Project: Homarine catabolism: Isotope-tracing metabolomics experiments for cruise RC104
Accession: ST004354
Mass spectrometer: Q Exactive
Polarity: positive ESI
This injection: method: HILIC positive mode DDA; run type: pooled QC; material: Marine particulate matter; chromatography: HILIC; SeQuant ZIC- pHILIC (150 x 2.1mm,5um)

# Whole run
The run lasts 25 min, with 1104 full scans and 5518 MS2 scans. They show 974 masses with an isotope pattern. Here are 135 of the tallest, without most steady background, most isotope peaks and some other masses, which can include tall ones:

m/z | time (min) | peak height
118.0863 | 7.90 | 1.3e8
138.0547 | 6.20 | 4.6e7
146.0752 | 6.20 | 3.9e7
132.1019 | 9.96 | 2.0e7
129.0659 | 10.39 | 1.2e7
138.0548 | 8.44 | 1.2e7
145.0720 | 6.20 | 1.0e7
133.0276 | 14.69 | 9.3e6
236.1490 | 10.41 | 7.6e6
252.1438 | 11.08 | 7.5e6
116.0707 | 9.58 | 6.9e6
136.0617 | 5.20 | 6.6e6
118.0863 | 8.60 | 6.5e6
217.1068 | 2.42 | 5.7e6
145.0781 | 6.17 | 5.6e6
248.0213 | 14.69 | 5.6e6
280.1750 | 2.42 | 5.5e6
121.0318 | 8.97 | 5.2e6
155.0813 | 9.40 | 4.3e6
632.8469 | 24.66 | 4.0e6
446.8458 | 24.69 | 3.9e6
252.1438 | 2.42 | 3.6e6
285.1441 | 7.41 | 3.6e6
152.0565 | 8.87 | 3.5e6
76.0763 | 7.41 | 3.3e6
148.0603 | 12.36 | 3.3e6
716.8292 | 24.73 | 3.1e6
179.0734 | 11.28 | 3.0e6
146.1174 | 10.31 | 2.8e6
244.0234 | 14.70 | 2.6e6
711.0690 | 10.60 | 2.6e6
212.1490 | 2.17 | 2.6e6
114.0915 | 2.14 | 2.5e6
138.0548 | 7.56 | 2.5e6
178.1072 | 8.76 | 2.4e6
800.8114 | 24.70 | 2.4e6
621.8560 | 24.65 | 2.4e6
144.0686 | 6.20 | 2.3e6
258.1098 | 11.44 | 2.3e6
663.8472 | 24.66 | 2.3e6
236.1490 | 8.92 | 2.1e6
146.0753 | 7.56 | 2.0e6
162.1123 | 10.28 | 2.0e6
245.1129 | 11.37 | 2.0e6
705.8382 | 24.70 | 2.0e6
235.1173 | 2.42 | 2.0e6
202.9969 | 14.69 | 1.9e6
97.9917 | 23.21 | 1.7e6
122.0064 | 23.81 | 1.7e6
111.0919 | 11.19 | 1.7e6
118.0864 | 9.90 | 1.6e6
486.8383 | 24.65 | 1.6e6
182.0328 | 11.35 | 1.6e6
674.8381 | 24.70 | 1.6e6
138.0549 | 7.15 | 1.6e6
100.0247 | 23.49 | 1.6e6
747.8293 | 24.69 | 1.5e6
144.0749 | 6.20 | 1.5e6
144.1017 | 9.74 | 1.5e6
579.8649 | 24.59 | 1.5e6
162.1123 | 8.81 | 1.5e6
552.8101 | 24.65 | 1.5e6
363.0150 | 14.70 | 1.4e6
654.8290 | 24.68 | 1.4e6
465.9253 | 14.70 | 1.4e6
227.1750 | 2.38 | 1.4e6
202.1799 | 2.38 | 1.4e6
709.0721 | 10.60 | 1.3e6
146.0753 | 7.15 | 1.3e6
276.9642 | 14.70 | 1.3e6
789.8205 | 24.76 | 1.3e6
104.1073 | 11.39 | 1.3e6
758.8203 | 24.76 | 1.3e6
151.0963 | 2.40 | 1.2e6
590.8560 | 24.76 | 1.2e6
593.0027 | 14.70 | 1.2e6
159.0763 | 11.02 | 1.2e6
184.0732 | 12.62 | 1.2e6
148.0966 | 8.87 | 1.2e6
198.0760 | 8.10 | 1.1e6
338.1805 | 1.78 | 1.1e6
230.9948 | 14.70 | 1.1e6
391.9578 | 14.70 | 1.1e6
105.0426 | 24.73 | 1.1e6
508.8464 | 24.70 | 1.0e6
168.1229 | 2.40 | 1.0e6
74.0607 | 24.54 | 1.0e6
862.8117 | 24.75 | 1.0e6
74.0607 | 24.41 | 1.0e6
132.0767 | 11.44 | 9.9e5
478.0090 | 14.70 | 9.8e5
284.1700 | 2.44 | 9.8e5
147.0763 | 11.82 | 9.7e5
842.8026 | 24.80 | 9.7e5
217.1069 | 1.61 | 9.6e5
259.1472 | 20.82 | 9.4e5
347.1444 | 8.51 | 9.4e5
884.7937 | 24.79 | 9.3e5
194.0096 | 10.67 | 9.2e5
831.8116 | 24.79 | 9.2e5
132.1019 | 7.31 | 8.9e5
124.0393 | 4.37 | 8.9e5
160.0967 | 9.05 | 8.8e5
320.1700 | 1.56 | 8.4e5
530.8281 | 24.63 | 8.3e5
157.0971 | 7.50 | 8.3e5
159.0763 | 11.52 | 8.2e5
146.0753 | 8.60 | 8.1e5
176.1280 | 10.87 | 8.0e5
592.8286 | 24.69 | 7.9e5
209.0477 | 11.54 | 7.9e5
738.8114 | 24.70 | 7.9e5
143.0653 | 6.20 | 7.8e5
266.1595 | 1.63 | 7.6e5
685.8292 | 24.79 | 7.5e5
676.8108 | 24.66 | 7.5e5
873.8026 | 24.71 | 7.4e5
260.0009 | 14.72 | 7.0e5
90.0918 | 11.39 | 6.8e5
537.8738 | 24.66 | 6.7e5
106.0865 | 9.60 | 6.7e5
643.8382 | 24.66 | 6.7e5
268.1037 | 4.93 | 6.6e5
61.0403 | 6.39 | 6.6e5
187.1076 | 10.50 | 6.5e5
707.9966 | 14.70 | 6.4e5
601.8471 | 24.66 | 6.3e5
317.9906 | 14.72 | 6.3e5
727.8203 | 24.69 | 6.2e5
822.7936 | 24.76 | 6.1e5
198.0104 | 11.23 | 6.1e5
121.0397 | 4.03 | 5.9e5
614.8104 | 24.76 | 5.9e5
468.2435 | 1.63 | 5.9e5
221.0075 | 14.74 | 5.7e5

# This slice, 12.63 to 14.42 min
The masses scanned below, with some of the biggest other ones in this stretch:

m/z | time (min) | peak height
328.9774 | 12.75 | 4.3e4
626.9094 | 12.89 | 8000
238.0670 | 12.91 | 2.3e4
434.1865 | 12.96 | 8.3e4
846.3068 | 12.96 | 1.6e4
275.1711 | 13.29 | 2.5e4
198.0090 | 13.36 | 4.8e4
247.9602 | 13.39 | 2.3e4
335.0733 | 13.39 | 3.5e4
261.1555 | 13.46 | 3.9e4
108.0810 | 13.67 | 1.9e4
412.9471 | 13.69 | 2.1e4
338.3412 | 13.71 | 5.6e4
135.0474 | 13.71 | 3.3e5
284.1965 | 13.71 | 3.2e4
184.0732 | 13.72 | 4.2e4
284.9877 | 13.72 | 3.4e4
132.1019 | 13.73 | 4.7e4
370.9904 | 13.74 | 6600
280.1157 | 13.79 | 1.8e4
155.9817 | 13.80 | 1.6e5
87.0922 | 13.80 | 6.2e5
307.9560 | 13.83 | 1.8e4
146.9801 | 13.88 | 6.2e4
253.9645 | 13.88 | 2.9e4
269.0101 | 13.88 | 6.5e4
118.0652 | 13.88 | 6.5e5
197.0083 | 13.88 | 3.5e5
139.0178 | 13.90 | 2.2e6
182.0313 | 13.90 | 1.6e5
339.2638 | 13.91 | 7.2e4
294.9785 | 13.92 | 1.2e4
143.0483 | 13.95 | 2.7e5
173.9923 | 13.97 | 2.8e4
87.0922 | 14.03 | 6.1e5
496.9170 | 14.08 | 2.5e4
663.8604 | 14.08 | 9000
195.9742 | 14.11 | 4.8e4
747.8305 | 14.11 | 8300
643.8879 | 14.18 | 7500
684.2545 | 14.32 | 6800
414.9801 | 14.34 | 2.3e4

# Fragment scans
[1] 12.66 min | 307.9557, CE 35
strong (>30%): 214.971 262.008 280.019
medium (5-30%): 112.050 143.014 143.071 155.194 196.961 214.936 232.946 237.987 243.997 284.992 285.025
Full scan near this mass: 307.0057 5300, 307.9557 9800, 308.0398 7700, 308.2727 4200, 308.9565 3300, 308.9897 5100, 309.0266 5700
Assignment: Reads as inorganic or metal-containing ion. A better scan would help confirm this. (p = 0.78) The spectrum may be mixed.

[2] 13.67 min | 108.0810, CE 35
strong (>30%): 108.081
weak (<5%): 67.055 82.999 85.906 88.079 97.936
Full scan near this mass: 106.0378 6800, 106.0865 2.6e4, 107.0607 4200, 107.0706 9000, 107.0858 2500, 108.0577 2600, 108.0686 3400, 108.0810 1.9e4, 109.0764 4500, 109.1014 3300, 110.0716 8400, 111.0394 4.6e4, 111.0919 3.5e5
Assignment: Tentative composition C7H10N+.

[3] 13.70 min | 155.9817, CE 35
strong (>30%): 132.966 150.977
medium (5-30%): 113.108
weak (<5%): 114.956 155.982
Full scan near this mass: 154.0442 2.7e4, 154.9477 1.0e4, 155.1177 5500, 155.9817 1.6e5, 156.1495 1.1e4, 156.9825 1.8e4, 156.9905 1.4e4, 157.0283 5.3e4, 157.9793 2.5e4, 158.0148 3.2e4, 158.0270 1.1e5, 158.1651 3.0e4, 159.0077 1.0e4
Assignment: Reads as inorganic or metal-containing ion. (p = 0.80)

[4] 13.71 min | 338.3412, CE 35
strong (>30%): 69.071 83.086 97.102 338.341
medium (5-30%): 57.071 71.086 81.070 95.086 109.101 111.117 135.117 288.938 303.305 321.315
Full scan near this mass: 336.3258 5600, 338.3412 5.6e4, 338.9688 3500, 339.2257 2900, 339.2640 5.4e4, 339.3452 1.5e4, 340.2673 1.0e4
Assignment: Likely formula C22H43NO ([M+H]+, ion C22H44NO+). (p = 0.92). Class: Fatty Acyls.
Fragment ions:
338.341 precursor
303.305 C22H39+ (H2O + NH3 lost)
135.117 C10H15+
111.117 C8H15+
109.101 C8H13+
97.102 C7H13+
95.086 C7H11+
83.086 C6H11+
81.070 C6H9+
71.086 C5H11+
69.071 C5H9+
57.071 C4H9+

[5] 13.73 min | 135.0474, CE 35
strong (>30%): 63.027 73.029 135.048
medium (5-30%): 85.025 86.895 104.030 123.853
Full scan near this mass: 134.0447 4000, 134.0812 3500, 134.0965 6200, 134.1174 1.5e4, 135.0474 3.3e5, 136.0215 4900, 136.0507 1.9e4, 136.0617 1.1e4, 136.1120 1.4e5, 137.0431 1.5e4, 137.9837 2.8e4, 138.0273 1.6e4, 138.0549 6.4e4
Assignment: Likely formula C5H10O2S ([M+H]+, ion C5H11O2S+). (p = 0.70).
Fragment ions:
135.048 precursor
73.029 C3H5O2+ (C2H6S lost)
63.027 C2H7S+ (C3H4O2 lost)

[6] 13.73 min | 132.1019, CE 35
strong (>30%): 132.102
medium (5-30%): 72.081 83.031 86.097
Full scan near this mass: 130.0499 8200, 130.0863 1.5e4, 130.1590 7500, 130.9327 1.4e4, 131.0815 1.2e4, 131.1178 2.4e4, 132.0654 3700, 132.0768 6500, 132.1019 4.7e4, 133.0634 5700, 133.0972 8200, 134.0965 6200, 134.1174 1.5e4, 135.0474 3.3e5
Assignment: Likely formula C6H13NO2 ([M+H]+, ion C6H14NO2+). (p = 0.72).
Candidates for C6H13NO2 [M+H]+, with the chance of each:
6% 3-Aminocaproic acid, CCCC(N)CC(=O)O
4% Isoleucine, CCC(C)C(N)C(=O)O
4% Norleucine, CCCCC(N)C(=O)O
86% none of these
Fragment ions:
132.102 precursor
86.097 C5H12N+ (CH2O2 lost)
72.081 C4H10N+ (C2H4O2 lost)

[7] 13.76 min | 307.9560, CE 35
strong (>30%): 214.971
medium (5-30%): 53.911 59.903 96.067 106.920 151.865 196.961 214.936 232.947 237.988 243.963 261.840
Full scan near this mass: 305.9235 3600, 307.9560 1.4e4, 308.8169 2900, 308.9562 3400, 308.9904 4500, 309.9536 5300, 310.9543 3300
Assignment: Reads as inorganic or metal-containing ion. (p = 0.80)

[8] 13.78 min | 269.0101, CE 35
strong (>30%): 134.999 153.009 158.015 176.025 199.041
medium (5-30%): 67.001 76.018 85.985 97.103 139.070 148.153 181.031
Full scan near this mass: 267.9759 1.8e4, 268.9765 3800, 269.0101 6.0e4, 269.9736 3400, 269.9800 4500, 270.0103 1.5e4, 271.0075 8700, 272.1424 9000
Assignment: Reads as metal adduct ion. (p = 0.51)

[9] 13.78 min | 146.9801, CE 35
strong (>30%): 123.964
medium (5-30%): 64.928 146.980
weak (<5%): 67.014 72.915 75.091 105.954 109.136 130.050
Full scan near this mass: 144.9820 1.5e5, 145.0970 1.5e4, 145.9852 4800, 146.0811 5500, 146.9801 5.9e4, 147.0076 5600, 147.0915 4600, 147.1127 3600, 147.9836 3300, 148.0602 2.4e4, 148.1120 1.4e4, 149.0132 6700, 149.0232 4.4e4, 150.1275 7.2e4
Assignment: Likely magnesium adduct ion: MgC2H4N2O2Cl+. (p = 0.69)

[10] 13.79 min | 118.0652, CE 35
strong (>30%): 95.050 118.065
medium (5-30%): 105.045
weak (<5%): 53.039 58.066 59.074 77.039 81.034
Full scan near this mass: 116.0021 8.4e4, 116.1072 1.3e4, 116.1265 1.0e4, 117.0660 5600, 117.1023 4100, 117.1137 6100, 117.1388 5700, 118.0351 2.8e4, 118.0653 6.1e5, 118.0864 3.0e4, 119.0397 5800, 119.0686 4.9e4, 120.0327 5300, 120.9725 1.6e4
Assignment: Tentative composition C8H8N+.

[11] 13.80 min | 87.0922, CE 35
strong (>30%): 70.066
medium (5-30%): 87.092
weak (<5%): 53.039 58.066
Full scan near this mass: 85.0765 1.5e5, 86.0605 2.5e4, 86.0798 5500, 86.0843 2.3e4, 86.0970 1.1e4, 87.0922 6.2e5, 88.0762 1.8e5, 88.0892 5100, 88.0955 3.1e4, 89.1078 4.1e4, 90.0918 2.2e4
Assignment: Likely formula C4H10N2 ([M+H]+, ion C4H11N2+). (p = 0.85).
Candidates for C4H10N2 [M+H]+, with the chance of each:
11% 2-methylprop-1-ene-1,1-diamine, CC(C)=C(N)N
4% 1-imino-2-methylpropan-2-amine, CC(C)(N)C=N
4% but-3-ene-1,1-diamine, C=CCC(N)N
4% 2-(methylideneamino)propan-2-amine, C=NC(C)(C)N
3% pyrrolidin-3-amine, NC1CCNC1
74% none of these
Fragment ions:
87.092 precursor
70.066 C4H8N+ (NH3 lost)

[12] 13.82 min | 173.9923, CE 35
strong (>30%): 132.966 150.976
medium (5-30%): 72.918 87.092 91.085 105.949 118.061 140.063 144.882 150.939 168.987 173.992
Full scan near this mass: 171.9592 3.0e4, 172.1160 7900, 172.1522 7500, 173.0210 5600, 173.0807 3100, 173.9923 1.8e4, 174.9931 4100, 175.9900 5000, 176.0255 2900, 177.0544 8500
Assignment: Reads as inorganic or metal-containing ion. (p = 0.80)

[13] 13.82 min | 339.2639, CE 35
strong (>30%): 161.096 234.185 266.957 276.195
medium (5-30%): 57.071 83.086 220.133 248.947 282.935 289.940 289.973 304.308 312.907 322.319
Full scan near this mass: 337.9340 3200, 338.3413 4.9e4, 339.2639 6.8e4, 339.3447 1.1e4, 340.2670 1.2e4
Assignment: Tentative composition C19H35N2O3+.

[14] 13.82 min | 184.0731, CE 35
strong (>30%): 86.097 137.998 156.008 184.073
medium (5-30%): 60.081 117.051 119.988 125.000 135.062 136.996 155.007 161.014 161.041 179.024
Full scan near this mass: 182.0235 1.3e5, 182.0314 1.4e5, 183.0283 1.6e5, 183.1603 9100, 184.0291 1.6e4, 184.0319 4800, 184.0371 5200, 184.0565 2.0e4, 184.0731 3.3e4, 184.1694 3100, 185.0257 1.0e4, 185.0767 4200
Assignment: Ion formula C5H15NO4P+; adduct and structure open. A better scan would help confirm this. Much of the strong signal is not assigned to this ion. The spectrum may be mixed.

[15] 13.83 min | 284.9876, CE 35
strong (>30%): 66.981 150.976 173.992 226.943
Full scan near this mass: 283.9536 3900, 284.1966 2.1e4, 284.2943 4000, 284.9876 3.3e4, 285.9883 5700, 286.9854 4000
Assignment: Reads as inorganic or metal-containing ion. (p = 0.65)

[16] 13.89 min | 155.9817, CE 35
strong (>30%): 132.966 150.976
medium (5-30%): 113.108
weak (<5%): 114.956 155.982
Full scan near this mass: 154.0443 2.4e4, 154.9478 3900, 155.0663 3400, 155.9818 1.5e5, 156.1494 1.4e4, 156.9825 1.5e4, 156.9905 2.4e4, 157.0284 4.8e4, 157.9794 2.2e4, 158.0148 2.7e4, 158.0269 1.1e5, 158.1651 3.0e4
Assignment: Reads as inorganic or metal-containing ion. (p = 0.80)

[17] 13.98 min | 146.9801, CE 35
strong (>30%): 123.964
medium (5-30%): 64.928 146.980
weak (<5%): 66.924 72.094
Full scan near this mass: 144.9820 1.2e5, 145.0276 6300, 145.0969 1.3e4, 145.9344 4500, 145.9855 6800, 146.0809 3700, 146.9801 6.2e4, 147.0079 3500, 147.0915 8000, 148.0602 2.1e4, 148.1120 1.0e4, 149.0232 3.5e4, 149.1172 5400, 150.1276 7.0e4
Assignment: Reads as inorganic or metal-containing ion. (p = 0.65)

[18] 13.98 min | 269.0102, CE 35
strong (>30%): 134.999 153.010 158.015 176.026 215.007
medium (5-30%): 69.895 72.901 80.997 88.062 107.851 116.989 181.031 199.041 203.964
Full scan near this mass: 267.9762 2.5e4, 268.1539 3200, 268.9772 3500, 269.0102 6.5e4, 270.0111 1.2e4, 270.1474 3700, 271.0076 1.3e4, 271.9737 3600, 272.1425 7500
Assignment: Reads as metal adduct ion. (p = 0.51)

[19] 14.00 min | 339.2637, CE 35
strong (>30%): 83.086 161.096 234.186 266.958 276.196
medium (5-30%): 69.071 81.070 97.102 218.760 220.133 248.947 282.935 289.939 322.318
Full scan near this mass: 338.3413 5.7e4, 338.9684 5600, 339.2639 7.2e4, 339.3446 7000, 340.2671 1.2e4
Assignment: Tentative composition C19H35N2O3+. (p = 0.56).
Fragment ions:
276.196 C17H26NO2+
234.186 C15H24NO+ (C4H11NO2 lost)
161.096 C11H13O+
97.102 C7H13+
83.086 C6H11+
81.070 C6H9+
69.071 C5H9+

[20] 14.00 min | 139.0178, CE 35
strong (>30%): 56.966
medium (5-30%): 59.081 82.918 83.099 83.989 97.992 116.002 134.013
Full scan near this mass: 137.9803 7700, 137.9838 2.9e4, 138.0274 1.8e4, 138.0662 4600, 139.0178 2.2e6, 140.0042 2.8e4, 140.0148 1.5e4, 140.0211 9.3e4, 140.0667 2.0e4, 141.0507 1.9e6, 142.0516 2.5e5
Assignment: Reads as inorganic or metal-containing ion. A better scan would help confirm this. (p = 0.78)

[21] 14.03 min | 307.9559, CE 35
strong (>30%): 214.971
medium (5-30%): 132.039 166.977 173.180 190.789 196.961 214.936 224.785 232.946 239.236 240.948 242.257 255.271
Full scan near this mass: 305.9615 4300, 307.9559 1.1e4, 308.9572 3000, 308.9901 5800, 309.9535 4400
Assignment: Reads as inorganic or metal-containing ion. (p = 0.80)

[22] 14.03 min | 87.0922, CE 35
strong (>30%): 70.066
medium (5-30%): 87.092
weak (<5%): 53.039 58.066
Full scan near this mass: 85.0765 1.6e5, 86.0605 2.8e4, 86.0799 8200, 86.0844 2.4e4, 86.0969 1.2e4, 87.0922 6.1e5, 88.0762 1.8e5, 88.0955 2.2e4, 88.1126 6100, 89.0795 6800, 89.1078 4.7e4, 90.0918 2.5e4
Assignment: Likely formula C4H10N2 ([M+H]+, ion C4H11N2+). (p = 0.85).
Candidates for C4H10N2 [M+H]+, with the chance of each:
11% 2-methylprop-1-ene-1,1-diamine, CC(C)=C(N)N
4% 1-imino-2-methylpropan-2-amine, CC(C)(N)C=N
4% but-3-ene-1,1-diamine, C=CCC(N)N
4% 2-(methylideneamino)propan-2-amine, C=NC(C)(C)N
3% pyrrolidin-3-amine, NC1CCNC1
74% none of these
Fragment ions:
87.092 precursor
70.066 C4H8N+ (NH3 lost)

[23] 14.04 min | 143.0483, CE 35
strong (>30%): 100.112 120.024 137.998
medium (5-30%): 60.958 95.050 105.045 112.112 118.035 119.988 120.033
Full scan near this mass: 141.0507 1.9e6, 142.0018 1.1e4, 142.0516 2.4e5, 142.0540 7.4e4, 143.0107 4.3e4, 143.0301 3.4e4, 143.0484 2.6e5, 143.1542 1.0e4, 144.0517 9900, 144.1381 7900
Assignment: Small ions: 95.050 C6H7O+.

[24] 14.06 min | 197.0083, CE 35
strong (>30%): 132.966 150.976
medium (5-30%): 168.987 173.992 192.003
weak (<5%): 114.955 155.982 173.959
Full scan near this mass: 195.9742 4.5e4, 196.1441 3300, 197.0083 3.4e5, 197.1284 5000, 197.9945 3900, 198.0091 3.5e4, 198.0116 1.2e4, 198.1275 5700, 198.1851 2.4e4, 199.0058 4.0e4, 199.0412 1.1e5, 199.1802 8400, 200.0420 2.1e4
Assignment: Reads as inorganic or metal-containing ion. (p = 0.80)

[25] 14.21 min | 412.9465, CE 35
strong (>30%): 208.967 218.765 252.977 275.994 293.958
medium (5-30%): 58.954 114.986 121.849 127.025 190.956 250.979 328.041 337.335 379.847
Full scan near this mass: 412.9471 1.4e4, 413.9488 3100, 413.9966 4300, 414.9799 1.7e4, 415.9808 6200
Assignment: Reads as inorganic or metal-containing ion. (p = 0.65)

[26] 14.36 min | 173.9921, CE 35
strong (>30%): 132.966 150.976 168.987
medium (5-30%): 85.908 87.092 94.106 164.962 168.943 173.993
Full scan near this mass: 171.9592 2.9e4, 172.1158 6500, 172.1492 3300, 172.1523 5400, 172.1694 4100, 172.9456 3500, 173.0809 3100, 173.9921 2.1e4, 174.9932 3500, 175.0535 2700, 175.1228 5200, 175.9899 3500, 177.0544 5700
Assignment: Reads as inorganic or metal-containing ion. (p = 0.80)

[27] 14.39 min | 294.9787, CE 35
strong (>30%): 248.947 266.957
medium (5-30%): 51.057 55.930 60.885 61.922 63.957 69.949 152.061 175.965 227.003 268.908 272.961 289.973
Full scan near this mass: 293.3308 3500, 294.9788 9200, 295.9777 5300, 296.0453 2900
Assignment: Reads as inorganic or metal-containing ion. (p = 0.80)

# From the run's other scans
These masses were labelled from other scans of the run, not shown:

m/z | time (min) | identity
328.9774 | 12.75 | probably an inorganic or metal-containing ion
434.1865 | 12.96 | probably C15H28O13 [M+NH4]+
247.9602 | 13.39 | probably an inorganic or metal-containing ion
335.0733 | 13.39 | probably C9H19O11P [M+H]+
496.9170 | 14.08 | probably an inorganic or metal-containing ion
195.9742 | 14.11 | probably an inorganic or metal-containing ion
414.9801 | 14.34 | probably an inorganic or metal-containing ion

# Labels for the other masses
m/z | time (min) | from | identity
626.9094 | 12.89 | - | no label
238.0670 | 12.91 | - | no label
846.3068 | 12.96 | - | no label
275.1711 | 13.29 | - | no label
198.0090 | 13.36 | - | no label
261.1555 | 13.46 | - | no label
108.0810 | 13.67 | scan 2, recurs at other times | tentatively C7H10N+ (perhaps background, or a peak's tail)
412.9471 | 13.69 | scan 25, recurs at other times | probably an inorganic or metal-containing ion (perhaps background, or a peak's tail)
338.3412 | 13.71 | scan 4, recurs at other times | probably C22H43NO [M+H]+ (perhaps background, or a peak's tail)
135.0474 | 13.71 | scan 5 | probably C5H10O2S [M+H]+
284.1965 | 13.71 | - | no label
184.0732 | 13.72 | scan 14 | probably C5H15NO4P+ (the spectrum may be mixed)
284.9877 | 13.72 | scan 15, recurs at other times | probably an inorganic or metal-containing ion (perhaps background, or a peak's tail)
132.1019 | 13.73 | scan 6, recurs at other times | probably C6H13NO2 [M+H]+ (perhaps background, or a peak's tail)
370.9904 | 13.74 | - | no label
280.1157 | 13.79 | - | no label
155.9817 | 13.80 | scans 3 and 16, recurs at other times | probably an inorganic or metal-containing ion (perhaps background, or a peak's tail)
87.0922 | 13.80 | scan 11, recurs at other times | probably C4H10N2 [M+H]+ (perhaps background, or a peak's tail)
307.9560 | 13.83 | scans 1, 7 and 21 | probably an inorganic or metal-containing ion
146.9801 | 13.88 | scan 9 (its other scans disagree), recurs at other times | probably a magnesium adduct ion (perhaps background, or a peak's tail)
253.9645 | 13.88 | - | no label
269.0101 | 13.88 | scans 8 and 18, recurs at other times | probably a metal adduct ion (perhaps background, or a peak's tail)
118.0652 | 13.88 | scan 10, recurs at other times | tentatively C8H8N+ (perhaps background, or a peak's tail)
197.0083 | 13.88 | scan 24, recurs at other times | probably an inorganic or metal-containing ion (perhaps background, or a peak's tail)
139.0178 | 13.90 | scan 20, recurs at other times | probably an inorganic or metal-containing ion (perhaps background, or a peak's tail)
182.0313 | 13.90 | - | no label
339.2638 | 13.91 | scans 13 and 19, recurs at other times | tentatively C19H35N2O3+ (perhaps background, or a peak's tail)
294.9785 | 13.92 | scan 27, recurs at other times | probably an inorganic or metal-containing ion (perhaps background, or a peak's tail)
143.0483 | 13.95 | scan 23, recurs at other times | no label (perhaps background, or a peak's tail)
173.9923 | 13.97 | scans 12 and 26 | probably an inorganic or metal-containing ion
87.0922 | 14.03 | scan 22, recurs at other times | probably C4H10N2 [M+H]+ (perhaps background, or a peak's tail)
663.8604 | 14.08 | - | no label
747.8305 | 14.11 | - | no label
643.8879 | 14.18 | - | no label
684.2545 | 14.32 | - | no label